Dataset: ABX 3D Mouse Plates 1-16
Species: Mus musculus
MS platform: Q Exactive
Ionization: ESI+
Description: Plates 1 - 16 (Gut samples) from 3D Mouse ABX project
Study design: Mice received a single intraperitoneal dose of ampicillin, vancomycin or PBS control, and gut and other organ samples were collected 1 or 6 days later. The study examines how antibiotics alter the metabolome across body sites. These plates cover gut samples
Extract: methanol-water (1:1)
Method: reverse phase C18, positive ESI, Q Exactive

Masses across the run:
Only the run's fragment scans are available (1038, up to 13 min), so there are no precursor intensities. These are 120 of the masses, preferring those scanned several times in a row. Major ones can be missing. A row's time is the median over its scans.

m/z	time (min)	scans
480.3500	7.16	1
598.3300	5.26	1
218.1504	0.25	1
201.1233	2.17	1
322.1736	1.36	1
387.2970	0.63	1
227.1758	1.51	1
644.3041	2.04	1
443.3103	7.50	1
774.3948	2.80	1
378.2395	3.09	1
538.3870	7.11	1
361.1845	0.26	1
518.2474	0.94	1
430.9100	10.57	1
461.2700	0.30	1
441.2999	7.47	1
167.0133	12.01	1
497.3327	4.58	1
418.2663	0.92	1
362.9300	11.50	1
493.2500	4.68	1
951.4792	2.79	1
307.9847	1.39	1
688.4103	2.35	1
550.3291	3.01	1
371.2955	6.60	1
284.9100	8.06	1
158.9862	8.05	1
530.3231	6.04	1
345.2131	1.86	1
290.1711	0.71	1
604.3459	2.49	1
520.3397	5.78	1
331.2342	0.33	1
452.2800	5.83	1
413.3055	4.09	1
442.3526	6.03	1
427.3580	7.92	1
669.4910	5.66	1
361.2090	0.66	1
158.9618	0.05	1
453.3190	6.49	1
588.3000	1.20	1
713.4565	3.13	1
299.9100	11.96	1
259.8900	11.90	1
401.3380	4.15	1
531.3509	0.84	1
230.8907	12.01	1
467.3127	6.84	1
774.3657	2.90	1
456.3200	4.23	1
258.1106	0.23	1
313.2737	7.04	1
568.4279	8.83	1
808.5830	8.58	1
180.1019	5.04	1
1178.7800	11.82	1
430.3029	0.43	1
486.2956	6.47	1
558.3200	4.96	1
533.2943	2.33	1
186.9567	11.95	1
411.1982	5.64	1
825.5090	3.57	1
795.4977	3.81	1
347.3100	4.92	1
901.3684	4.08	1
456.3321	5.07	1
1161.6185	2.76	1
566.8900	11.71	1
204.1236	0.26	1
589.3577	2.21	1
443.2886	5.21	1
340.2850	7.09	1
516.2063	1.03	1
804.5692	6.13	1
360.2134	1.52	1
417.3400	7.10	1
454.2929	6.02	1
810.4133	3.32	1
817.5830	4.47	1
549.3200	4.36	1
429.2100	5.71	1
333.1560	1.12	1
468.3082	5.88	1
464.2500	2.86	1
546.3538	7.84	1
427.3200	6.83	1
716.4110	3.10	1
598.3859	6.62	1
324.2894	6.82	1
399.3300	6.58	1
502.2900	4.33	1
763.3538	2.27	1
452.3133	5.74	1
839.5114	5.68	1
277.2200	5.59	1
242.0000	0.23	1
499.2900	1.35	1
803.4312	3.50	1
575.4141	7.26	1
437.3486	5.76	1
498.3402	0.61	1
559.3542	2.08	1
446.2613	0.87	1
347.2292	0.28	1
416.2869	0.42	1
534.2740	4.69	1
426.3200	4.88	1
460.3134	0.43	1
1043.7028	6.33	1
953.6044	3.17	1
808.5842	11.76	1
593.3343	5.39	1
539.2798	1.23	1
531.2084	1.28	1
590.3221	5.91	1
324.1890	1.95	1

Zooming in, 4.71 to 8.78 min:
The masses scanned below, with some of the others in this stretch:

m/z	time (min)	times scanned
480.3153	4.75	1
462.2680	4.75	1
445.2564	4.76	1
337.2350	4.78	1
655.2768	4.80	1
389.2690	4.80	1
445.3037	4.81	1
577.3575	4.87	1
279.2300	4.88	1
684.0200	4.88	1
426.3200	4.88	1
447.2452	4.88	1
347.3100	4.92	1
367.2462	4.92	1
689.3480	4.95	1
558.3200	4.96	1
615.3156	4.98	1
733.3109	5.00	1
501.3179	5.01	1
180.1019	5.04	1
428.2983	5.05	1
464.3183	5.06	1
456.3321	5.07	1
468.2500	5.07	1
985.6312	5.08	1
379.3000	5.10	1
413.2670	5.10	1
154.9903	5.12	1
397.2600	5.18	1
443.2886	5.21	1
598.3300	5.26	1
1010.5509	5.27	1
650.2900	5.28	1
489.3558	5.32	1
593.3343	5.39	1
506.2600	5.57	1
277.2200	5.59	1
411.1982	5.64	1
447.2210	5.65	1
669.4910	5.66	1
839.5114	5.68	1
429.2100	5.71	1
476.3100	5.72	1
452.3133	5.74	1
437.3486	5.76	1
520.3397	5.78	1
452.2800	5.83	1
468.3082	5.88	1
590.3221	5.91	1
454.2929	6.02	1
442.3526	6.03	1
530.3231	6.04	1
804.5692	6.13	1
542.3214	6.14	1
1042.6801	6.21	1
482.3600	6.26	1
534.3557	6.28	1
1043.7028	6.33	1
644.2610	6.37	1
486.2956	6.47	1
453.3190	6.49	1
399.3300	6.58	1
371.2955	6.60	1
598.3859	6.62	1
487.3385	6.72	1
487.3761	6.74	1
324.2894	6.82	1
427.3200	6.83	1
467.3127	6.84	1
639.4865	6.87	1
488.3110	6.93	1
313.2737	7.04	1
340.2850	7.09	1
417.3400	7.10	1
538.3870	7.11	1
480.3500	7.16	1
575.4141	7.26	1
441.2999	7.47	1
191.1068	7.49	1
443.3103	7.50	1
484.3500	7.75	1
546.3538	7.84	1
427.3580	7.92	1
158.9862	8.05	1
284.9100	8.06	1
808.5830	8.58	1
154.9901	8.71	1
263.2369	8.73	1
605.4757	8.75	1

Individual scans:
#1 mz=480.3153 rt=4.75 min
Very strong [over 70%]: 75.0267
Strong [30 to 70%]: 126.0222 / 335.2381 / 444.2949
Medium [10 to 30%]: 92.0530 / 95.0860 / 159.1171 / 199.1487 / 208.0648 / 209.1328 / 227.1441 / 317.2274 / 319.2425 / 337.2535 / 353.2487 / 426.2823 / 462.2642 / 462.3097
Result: Likely formula C27H45NO4S ([M+H]+, ion C27H46NO4S+). Estimated probability 0.90. Class: Steroids and steroid derivatives.
Fragment ions:
  m/z 444.2949 C27H42NO2S+
  m/z 426.2823 C27H40NOS+
  m/z 353.2487 C24H33O2+
  m/z 337.2535 C24H33O+
  m/z 335.2381 C24H31O+
  m/z 319.2425 C24H31+
  m/z 317.2274 C24H29+
  m/z 227.1441 C16H19O+
  m/z 209.1328 C16H17+
  m/z 208.0648 C7H14NO4S+
  m/z 199.1487 C15H19+
  m/z 159.1171 C12H15+
  m/z 126.0222 C2H8NO3S+
  m/z 95.0860 C7H11+
  m/z 92.0530 C3H10NS+
  m/z 75.0267 C3H7S+
Chance of each structure for C27H45NO4S [M+H]+:
  CSCCNC(=O)CCC(C)C1CCC2C3C(O)CC4CC(O)CCC4(C)C3CC(=O)C12C (in silico) (0.14)
  something else (0.86)

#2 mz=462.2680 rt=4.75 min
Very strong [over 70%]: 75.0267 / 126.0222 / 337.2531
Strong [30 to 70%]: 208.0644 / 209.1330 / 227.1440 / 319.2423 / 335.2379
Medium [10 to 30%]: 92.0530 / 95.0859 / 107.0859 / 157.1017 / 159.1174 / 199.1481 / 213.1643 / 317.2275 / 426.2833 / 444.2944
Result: Tentative formulas, best first: C26H40NO4S+, score 0.78. If C26H40NO4S+: peaks explained: 337.2531 C24H33O+, 335.2379 C24H31O+, 319.2423 C24H31+, 317.2275 C24H29+, 227.1440 C16H19O+, 213.1643 C16H21+, 209.1330 C16H17+, 208.0644 C7H14NO4S+, 199.1481 C15H19+, 159.1174 C12H15+, 157.1017 C12H13+, 126.0222 C2H8NO3S+, 107.0859 C8H11+, 95.0859 C7H11+, 92.0530 C3H10NS+, 75.0267 C3H7S+. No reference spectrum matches.

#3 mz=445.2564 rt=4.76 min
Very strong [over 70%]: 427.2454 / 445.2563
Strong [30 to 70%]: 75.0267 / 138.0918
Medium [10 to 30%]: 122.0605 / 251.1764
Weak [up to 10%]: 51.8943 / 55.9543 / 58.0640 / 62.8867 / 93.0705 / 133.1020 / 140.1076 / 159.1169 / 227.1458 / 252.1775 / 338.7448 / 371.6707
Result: Ion formula C24H38NaO6+; adduct and structure open. A better scan would help confirm this.

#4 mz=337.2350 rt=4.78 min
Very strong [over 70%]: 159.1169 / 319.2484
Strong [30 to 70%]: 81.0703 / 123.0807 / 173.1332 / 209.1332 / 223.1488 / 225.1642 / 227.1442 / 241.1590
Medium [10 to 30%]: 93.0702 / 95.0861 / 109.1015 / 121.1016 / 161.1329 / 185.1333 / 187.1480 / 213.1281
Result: Best ion formula, uncertain: C18H34NaO4+. A better scan would help confirm this.

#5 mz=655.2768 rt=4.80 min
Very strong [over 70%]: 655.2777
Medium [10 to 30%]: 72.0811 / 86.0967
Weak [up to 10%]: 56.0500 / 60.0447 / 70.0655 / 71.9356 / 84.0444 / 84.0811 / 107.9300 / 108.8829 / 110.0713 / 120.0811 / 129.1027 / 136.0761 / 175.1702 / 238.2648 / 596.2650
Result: Best ion formula, uncertain: C36H39N4O8+. A better scan would help confirm this. Estimated probability 0.75.
Fragment ions:
  m/z 655.2777 precursor
  m/z 175.1702 C10H23O2+
  m/z 136.0761 C8H10NO+
  m/z 129.1027 C6H13N2O+
  m/z 120.0811 C8H10N+
  m/z 110.0713 C5H8N3+
  m/z 86.0967 C5H12N+
  m/z 84.0811 C5H10N+
  m/z 84.0444 C4H6NO+
  m/z 72.0811 C4H10N+
  m/z 70.0655 C4H8N+
  m/z 60.0447 C2H6NO+
  m/z 56.0500 C3H6N+

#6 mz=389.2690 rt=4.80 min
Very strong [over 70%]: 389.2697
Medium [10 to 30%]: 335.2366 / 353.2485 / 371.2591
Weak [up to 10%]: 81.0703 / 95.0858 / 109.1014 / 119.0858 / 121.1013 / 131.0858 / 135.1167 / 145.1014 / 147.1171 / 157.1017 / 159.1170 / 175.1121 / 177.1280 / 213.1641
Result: Likely formula C24H40O6 ([M+H-2H2O]+, ion C24H37O4+). Estimated probability 0.80. Class: Steroids and steroid derivatives.
Fragment ions:
  m/z 389.2697 precursor
  m/z 371.2591 C24H35O3+
  m/z 353.2485 C24H33O2+
  m/z 335.2366 C24H31O+
  m/z 213.1641 C16H21+
  m/z 177.1280 C12H17O+
  m/z 175.1121 C12H15O+
  m/z 159.1170 C12H15+
  m/z 157.1017 C12H13+
  m/z 147.1171 C11H15+
  m/z 145.1014 C11H13+
  m/z 135.1167 C10H15+
  m/z 131.0858 C10H11+
  m/z 121.1013 C9H13+
  m/z 119.0858 C9H11+
  m/z 109.1014 C8H13+
  m/z 95.0858 C7H11+
  m/z 81.0703 C6H9+
Chance of each structure:
  3beta,7alpha,12alpha-Trihydroxychol-5-en-24-oic Acid, CC(CCC(=O)O)C1CCC2C3C(O)C=C4CC(O)CCC4(C)C3CC(O)C12C as [M+H-H2O]+ (0.11)
  CC(CCC(=O)O)C1CCC2C3C(O)C(O)C4CC(O)CCC4(C)C3CC(O)C12C as [M+H-2H2O]+ (0.05)
  CC(CCC(=O)O)C1CCC2C3C(=O)C(O)C4CC(O)CCC4(C)C3CCC12C as [M+H-H2O]+ (0.04)
  something else (0.80)

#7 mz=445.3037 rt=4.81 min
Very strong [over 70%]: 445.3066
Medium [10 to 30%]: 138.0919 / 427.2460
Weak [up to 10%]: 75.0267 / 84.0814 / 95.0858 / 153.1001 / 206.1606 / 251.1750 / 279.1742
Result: By mass alone: 138.0919 C8H12NO+, 95.0858 C7H11+, 84.0814 C5H10N+. Formula: undetermined. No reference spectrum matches.

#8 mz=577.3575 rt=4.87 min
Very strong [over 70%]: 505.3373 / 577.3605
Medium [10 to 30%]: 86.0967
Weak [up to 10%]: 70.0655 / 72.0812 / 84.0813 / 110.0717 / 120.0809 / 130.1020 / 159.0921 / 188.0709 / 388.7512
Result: By mass alone: 159.0921 C10H11N2+, 120.0809 C8H10N+, 110.0717 C5H8N3+, 86.0967 C5H12N+, 72.0812 C4H10N+, 70.0655 C4H8N+. Formula: undetermined. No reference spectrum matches.

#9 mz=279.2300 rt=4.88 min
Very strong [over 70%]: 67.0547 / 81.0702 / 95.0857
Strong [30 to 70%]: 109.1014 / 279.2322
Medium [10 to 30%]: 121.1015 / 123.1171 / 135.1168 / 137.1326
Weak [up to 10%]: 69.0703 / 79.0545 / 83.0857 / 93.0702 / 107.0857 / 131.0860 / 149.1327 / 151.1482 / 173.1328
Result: By mass alone: 151.1482 C11H19+, 137.1326 C10H17+, 135.1168 C10H15+, 83.0857 C6H11+, 79.0545 C6H7+, 69.0703 C5H9+, 67.0547 C5H7+. Tentative formulas, best first: C16H32NaO2+, score 0.10. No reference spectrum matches.

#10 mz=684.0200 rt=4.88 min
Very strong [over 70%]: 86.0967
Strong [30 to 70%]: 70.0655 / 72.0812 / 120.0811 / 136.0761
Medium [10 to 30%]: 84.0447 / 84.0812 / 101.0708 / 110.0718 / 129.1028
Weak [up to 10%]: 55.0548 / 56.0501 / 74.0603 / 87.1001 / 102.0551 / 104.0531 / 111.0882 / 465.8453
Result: By mass alone: 136.0761 C8H10NO+, 129.1028 C6H13N2O+, 120.0811 C8H10N+, 102.0551 C4H8NO2+, 101.0708 C4H9N2O+, 86.0967 C5H12N+, 84.0812 C5H10N+, 84.0447 C4H6NO+, 74.0603 C3H8NO+, 72.0812 C4H10N+, 70.0655 C4H8N+, 56.0501 C3H6N+, 55.0548 C4H7+. Formula: undetermined. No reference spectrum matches.

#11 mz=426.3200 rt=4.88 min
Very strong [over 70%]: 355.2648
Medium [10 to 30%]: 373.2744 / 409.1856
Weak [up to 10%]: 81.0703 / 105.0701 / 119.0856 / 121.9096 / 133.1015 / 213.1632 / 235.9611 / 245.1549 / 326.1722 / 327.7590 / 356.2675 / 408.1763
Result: [M+NH4]+ of C24H40O5; probably cholic acid, CC(CCC(=O)O)C1CCC2C3C(O)CC4CC(O)CCC4(C)C3CC(O)C12C or a near isomer. Estimated probability 0.84. Class: Steroids and steroid derivatives.
Fragment ions:
  m/z 373.2744 C24H37O3+
  m/z 355.2648 C24H35O2+
  m/z 213.1632 C16H21+
  m/z 133.1015 C10H13+
  m/z 119.0856 C9H11+
  m/z 105.0701 C8H9+
  m/z 81.0703 C6H9+
Chance of each structure for C24H40O5 [M+NH4]+:
  cholic acid, CC(CCC(=O)O)C1CCC2C3C(O)CC4CC(O)CCC4(C)C3CC(O)C12C (0.38)
  6a,12a-Dihydroxylithocholic acid, CC(CCC(=O)O)C1CCC2C3CC(O)C4CC(O)CCC4(C)C3CC(O)C12C (0.05)
  avicholic acid, CC(CCC(=O)O)C1C(O)CC2C3C(O)CC4CC(O)CCC4(C)C3CCC21C (0.04)
  something else (0.53)

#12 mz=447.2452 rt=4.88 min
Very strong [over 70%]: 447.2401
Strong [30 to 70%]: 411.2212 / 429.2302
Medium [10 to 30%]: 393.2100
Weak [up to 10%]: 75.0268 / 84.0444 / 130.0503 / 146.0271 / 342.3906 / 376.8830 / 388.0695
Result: By mass alone: 130.0503 C5H8NO3+, 84.0444 C4H6NO+. Formula: undetermined. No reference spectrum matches.

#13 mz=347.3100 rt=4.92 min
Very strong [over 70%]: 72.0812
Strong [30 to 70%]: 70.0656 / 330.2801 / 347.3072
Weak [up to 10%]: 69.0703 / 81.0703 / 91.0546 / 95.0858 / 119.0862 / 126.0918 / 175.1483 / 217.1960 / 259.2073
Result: By mass alone: 126.0918 C7H12NO+, 119.0862 C9H11+, 91.0546 C7H7+, 81.0703 C6H9+, 72.0812 C4H10N+, 70.0656 C4H8N+, 69.0703 C5H9+. Formula: undetermined. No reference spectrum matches.

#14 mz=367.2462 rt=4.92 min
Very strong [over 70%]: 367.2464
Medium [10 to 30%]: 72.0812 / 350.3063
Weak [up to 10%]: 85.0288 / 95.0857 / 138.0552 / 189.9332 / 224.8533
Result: By mass alone: 138.0552 C7H8NO2+, 95.0857 C7H11+, 85.0288 C4H5O2+, 72.0812 C4H10N+. Formula: undetermined. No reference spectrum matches.

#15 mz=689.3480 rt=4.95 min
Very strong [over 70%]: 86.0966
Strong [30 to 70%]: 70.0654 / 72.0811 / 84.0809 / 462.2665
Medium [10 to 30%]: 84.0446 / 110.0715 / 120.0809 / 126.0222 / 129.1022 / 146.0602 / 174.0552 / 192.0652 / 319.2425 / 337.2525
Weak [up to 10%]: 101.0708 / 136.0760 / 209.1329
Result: By mass alone: 136.0760 C8H10NO+, 120.0809 C8H10N+, 110.0715 C5H8N3+, 101.0708 C4H9N2O+, 86.0966 C5H12N+, 84.0809 C5H10N+, 84.0446 C4H6NO+, 72.0811 C4H10N+, 70.0654 C4H8N+. Formula: undetermined. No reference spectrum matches.

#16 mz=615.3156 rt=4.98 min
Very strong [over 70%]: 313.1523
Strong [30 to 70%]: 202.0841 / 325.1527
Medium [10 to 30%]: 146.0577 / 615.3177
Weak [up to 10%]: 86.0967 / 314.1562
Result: Likely Urobilinogen, CCC1=C(C)C(Cc2[nH]c(Cc3[nH]c(CC4NC(=O)C(C)=C4CC)c(C)c3CCC(=O)O)c(CCC(=O)O)c2C)NC1=O (C33H44N4O6, [M+Na]+). Estimated probability 0.73. Class: Tetrapyrroles and derivatives.
Fragment ions:
  m/z 615.3177 precursor
  m/z 325.1527 C17H22N2NaO3+
  m/z 202.0841 C10H13NNaO2+
  m/z 146.0577 C7H9NNaO+
  m/z 86.0967 C5H12N+
Chance of each structure for C33H44N4O6 [M+Na]+:
  Urobilinogen, CCC1=C(C)C(Cc2[nH]c(Cc3[nH]c(CC4NC(=O)C(C)=C4CC)c(C)c3CCC(=O)O)c(CCC(=O)O)c2C)NC1=O (0.73)
  CCC1=C(C)C(Cc2[nH]c(Cc3[nH]c(CC4NC(=O)C(CC)=C4C)c(C)c3CCC(=O)O)c(CCC(=O)O)c2C)NC1=O (0.08)
  something else (0.19)

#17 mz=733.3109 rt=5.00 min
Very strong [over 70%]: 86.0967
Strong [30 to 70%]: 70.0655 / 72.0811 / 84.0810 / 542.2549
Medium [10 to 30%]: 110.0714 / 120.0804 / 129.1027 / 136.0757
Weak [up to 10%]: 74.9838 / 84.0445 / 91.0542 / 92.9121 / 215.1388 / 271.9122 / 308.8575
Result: By mass alone: 136.0757 C8H10NO+, 129.1027 C6H13N2O+, 120.0804 C8H10N+, 110.0714 C5H8N3+, 86.0967 C5H12N+, 84.0810 C5H10N+, 84.0445 C4H6NO+, 72.0811 C4H10N+, 70.0655 C4H8N+. Formula: undetermined. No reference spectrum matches.

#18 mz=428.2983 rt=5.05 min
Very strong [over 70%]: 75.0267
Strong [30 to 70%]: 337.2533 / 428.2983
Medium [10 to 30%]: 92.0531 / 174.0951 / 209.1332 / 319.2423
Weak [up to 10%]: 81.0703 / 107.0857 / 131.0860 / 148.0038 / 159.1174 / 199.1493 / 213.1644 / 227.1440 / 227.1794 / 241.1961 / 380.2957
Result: Best ion formula, uncertain: C27H42NOS+. Estimated probability 0.51.
Fragment ions:
  m/z 428.2983 precursor
  m/z 380.2957 C26H38NO+
  m/z 337.2533 C24H33O+
  m/z 319.2423 C24H31+
  m/z 241.1961 C18H25+
  m/z 227.1794 C17H23+
  m/z 227.1440 C16H19O+
  m/z 213.1644 C16H21+
  m/z 209.1332 C16H17+
  m/z 199.1493 C15H19+
  m/z 174.0951 C8H16NOS+
  m/z 159.1174 C12H15+
  m/z 131.0860 C10H11+
  m/z 107.0857 C8H11+
  m/z 92.0531 C3H10NS+
  m/z 81.0703 C6H9+
  m/z 75.0267 C3H7S+
Chance of each structure for C27H45NO3S [M+H-2H2O]+:
  CSCCNC(=O)CCC(C)C1CCC2C3C=CC4CC(O)CCC4(C)C3CC(O)C12C (in silico) (0.19)
  something else (0.81)

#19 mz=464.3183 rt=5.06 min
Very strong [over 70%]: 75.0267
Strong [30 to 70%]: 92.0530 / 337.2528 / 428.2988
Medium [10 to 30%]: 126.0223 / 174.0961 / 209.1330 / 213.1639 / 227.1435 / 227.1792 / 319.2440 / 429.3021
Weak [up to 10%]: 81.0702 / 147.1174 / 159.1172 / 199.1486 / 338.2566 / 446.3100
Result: Tentatively CSCCNC(=O)CCC(C)C1CCC2C3C(O)CC4CC(O)CCC4(C)C3CC(O)C12C (C27H47NO4S, [M+H-H2O]+). Estimated probability 0.57. Class: Steroids and steroid derivatives.
Fragment ions:
  m/z 446.3100 C27H44NO2S+
  m/z 428.2988 C27H42NOS+
  m/z 337.2528 C24H33O+
  m/z 227.1792 C17H23+
  m/z 227.1435 C16H19O+
  m/z 213.1639 C16H21+
  m/z 209.1330 C16H17+
  m/z 199.1486 C15H19+
  m/z 159.1172 C12H15+
  m/z 147.1174 C11H15+
  m/z 126.0223 C2H8NO3S+
  m/z 92.0530 C3H10NS+
  m/z 81.0702 C6H9+
  m/z 75.0267 C3H7S+
Chance of each structure for C27H47NO4S [M+H-H2O]+:
  CSCCNC(=O)CCC(C)C1CCC2C3C(O)CC4CC(O)CCC4(C)C3CC(O)C12C (0.57)
  CSCCNC(=O)CCC(C)C1CCC2C3C(O)C(O)C4CC(O)CCC4(C)C3CCC12C (0.09)
  something else (0.34)

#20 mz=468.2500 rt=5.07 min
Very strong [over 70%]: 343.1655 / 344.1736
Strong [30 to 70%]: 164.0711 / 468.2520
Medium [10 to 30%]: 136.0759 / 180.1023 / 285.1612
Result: Tentative formulas, best first: C26H34N3O5+, score 0.69. The first would be C26H33N3O5 as [M+H]+. If C26H34N3O5+: assigned product ions: 343.1655 C19H23N2O4+, 285.1612 C17H21N2O2+, 180.1023 C10H14NO2+, 164.0711 C9H10NO2+, 136.0759 C8H10NO+. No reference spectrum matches.

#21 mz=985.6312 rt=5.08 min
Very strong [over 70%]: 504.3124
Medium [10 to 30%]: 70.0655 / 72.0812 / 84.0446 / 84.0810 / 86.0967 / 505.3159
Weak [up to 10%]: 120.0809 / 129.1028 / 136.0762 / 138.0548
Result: Comes out with scan 19, and the two masses fit one molecule, C27H47NO4S, as [M+H-H2O]+ there and [2M+Na]+ here. So this ion is probably C54H94N2NaO8S2+.
Fragment ions:
  m/z 138.0548 C7H8NO2+
  m/z 136.0762 C8H10NO+
  m/z 129.1028 C6H13N2O+
  m/z 120.0809 C8H10N+
  m/z 86.0967 C5H12N+
  m/z 84.0810 C5H10N+
  m/z 84.0446 C4H6NO+
  m/z 72.0812 C4H10N+
  m/z 70.0655 C4H8N+

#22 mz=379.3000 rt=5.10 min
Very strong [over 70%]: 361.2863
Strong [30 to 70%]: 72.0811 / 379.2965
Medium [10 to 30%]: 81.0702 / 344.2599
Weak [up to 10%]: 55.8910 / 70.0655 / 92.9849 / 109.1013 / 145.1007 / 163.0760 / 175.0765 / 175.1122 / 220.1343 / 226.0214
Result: By mass alone: 145.1007 C11H13+, 109.1013 C8H13+, 81.0702 C6H9+, 72.0811 C4H10N+, 70.0655 C4H8N+. Formula: undetermined. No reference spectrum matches.

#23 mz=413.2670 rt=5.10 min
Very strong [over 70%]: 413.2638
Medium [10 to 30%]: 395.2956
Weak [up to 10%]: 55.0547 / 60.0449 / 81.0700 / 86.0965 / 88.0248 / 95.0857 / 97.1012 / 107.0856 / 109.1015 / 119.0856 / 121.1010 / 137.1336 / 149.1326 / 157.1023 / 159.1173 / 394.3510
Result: By mass alone: 159.1173 C12H15+, 149.1326 C11H17+, 121.1010 C9H13+, 119.0856 C9H11+, 109.1015 C8H13+, 107.0856 C8H11+, 97.1012 C7H13+, 95.0857 C7H11+, 86.0965 C5H12N+, 81.0700 C6H9+, 60.0449 C2H6NO+, 55.0547 C4H7+. Formula: undetermined. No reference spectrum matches.

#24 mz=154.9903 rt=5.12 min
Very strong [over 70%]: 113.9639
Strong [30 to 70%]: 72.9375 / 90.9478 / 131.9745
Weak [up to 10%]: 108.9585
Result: Likely inorganic or metal-containing ion. Estimated probability 0.80.

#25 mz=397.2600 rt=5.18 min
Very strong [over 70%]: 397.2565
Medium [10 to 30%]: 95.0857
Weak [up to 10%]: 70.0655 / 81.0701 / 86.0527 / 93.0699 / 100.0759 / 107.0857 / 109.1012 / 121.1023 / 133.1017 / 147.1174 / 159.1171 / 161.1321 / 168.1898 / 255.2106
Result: Tentative formulas, best first: C23H33N4O2+, score 0.59. The first would be C23H32N4O2 as [M+H]+. If C23H33N4O2+: assigned product ions: 255.2106 C19H27+, 161.1321 C12H17+, 159.1171 C12H15+, 147.1174 C11H15+, 133.1017 C10H13+, 121.1023 C9H13+, 109.1012 C8H13+, 107.0857 C8H11+, 100.0759 C5H10NO+, 95.0857 C7H11+, 93.0699 C7H9+, 81.0701 C6H9+, 70.0655 C4H8N+. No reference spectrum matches.

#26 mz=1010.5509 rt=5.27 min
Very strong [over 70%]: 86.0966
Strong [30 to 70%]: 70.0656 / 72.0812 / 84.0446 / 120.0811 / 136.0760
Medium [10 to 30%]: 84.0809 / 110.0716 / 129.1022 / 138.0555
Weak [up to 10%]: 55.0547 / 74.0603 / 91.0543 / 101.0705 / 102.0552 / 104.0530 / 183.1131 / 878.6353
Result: By mass alone: 138.0555 C7H8NO2+, 136.0760 C8H10NO+, 120.0811 C8H10N+, 110.0716 C5H8N3+, 102.0552 C4H8NO2+, 101.0705 C4H9N2O+, 91.0543 C7H7+, 86.0966 C5H12N+, 84.0809 C5H10N+, 84.0446 C4H6NO+, 74.0603 C3H8NO+, 72.0812 C4H10N+, 70.0656 C4H8N+, 55.0547 C4H7+. Formula: undetermined. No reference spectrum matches.

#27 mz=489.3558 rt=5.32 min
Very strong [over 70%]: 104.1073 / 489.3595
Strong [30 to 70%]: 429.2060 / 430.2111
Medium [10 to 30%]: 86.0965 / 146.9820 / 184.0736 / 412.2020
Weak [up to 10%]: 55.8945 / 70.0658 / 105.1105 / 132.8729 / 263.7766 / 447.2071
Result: By mass alone: 104.1073 C5H14NO+, 86.0965 C5H12N+, 70.0658 C4H8N+. Formula: undetermined. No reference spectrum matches.

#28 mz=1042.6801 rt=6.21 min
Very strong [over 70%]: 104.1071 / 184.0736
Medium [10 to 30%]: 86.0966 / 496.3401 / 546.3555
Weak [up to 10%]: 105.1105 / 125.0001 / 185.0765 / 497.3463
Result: By mass alone: 104.1071 C5H14NO+, 86.0966 C5H12N+. Formula: undetermined. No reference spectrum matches.

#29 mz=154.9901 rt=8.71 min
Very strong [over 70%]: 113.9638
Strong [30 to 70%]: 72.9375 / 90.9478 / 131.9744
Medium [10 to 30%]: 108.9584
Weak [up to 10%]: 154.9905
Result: Likely inorganic or metal-containing ion. Estimated probability 0.80.

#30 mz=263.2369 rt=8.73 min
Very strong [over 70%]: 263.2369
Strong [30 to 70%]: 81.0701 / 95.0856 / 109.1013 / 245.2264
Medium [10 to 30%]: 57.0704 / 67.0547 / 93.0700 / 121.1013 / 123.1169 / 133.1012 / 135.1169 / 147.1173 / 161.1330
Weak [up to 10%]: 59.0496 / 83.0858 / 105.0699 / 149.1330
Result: Ion formula C18H31O+; adduct and structure open. Estimated probability 1.00. Class: Fatty Acyls.
Fragment ions:
  m/z 263.2369 precursor
  m/z 245.2264 C18H29+
  m/z 161.1330 C12H17+
  m/z 149.1330 C11H17+
  m/z 147.1173 C11H15+
  m/z 135.1169 C10H15+
  m/z 133.1012 C10H13+
  m/z 123.1169 C9H15+
  m/z 121.1013 C9H13+
  m/z 109.1013 C8H13+
  m/z 105.0699 C8H9+
  m/z 95.0856 C7H11+
  m/z 93.0700 C7H9+
  m/z 83.0858 C6H11+
  m/z 81.0701 C6H9+
  m/z 67.0547 C5H7+
  m/z 59.0496 C3H7O+
  m/z 57.0704 C4H9+

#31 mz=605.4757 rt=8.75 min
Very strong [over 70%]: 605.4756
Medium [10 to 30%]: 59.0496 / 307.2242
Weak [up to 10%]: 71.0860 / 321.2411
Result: Best ion formula, uncertain: C35H66NaO6+.
Fragment ions:
  m/z 605.4756 precursor
  m/z 321.2411 C18H34NaO3+
  m/z 307.2242 C17H32NaO3+
  m/z 71.0860 C5H11+
  m/z 59.0496 C3H7O+

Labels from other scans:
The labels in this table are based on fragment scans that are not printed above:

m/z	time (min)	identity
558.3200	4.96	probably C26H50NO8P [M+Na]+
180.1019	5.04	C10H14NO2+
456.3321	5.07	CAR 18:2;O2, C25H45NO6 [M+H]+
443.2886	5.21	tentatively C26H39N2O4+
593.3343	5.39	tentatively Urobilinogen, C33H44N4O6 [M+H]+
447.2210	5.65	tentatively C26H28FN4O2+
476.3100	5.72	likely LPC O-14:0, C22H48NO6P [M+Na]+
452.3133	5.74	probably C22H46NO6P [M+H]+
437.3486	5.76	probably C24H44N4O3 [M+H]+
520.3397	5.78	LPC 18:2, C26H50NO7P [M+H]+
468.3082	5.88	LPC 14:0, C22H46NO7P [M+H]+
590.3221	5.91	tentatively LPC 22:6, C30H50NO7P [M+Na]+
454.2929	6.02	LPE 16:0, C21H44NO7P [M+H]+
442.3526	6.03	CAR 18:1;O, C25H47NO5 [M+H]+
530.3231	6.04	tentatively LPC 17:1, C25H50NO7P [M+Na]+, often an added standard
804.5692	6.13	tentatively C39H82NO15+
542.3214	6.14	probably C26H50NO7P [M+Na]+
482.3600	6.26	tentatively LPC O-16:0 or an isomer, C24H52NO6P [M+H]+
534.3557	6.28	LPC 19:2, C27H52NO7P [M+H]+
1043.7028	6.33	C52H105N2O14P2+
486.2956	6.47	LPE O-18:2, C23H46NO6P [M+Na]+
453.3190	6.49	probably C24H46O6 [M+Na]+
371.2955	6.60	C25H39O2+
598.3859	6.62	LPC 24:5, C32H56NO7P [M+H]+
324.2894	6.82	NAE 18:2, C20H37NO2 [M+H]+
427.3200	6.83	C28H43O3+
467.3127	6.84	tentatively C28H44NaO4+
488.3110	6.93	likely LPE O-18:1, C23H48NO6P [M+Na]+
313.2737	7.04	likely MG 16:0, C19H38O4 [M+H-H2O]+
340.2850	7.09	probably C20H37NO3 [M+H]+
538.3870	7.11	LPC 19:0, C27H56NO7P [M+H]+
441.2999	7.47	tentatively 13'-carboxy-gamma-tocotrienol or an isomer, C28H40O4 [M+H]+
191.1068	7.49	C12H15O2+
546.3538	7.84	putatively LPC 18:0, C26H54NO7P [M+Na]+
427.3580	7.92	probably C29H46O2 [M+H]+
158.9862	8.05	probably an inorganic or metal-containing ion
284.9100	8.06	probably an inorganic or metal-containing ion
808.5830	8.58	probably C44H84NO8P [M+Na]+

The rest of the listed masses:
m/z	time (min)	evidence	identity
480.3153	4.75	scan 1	probably C27H45NO4S [M+H]+
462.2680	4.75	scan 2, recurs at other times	no label (perhaps background, or a peak's tail)
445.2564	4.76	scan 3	probably C24H38NaO6+
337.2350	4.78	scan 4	tentatively C18H34NaO4+
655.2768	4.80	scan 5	tentatively C36H39N4O8+
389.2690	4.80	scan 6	probably C24H40O6 [M+H-2H2O]+
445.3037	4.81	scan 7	no label
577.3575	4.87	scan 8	no label
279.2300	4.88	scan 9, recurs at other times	no label (perhaps background, or a peak's tail)
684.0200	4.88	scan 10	no label
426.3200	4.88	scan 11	likely cholic acid or an isomer, C24H40O5 [M+NH4]+
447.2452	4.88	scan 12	no label
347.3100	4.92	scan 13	no label
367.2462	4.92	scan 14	no label
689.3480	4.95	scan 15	no label
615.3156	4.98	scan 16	likely Urobilinogen, C33H44N4O6 [M+Na]+
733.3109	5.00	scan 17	no label
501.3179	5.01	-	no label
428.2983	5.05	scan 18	tentatively C27H42NOS+
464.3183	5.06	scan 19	tentatively CSCCNC(=O)CCC(C)C1CCC2C3C(O)CC4CC(O)CCC4(C)C3CC(O)C12C, C27H47NO4S [M+H-H2O]+
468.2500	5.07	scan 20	no label
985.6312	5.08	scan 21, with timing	probably [2M+Na]+ of the molecule that gives 464.3183 (C27H47NO4S)
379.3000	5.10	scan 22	no label
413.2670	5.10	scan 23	no label
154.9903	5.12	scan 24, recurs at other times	probably an inorganic or metal-containing ion (perhaps background, or a peak's tail)
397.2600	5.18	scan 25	no label
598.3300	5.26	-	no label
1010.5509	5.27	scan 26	no label
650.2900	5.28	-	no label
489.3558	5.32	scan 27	no label
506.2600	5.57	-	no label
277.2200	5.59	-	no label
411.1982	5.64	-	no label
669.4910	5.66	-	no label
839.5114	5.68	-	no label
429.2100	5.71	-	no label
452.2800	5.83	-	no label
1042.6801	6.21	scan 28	no label
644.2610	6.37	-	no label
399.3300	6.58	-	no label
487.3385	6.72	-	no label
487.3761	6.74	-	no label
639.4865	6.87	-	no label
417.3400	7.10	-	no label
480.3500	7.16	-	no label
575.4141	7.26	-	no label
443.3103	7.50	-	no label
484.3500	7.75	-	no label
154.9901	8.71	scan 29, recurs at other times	probably an inorganic or metal-containing ion (perhaps background, or a peak's tail)
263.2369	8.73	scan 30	C18H31O+
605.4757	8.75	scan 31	tentatively C35H66NaO6+

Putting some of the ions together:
- At 5.06 min, 2 masses probably come from one molecule, tentatively CSCCNC(=O)CCC(C)C1CCC2C3C(O)CC4CC(O)CCC4(C)C3CC(O)C12C (C27H47NO4S): 464.3183 [M+H-H2O]+ and 985.6312 [2M+Na]+.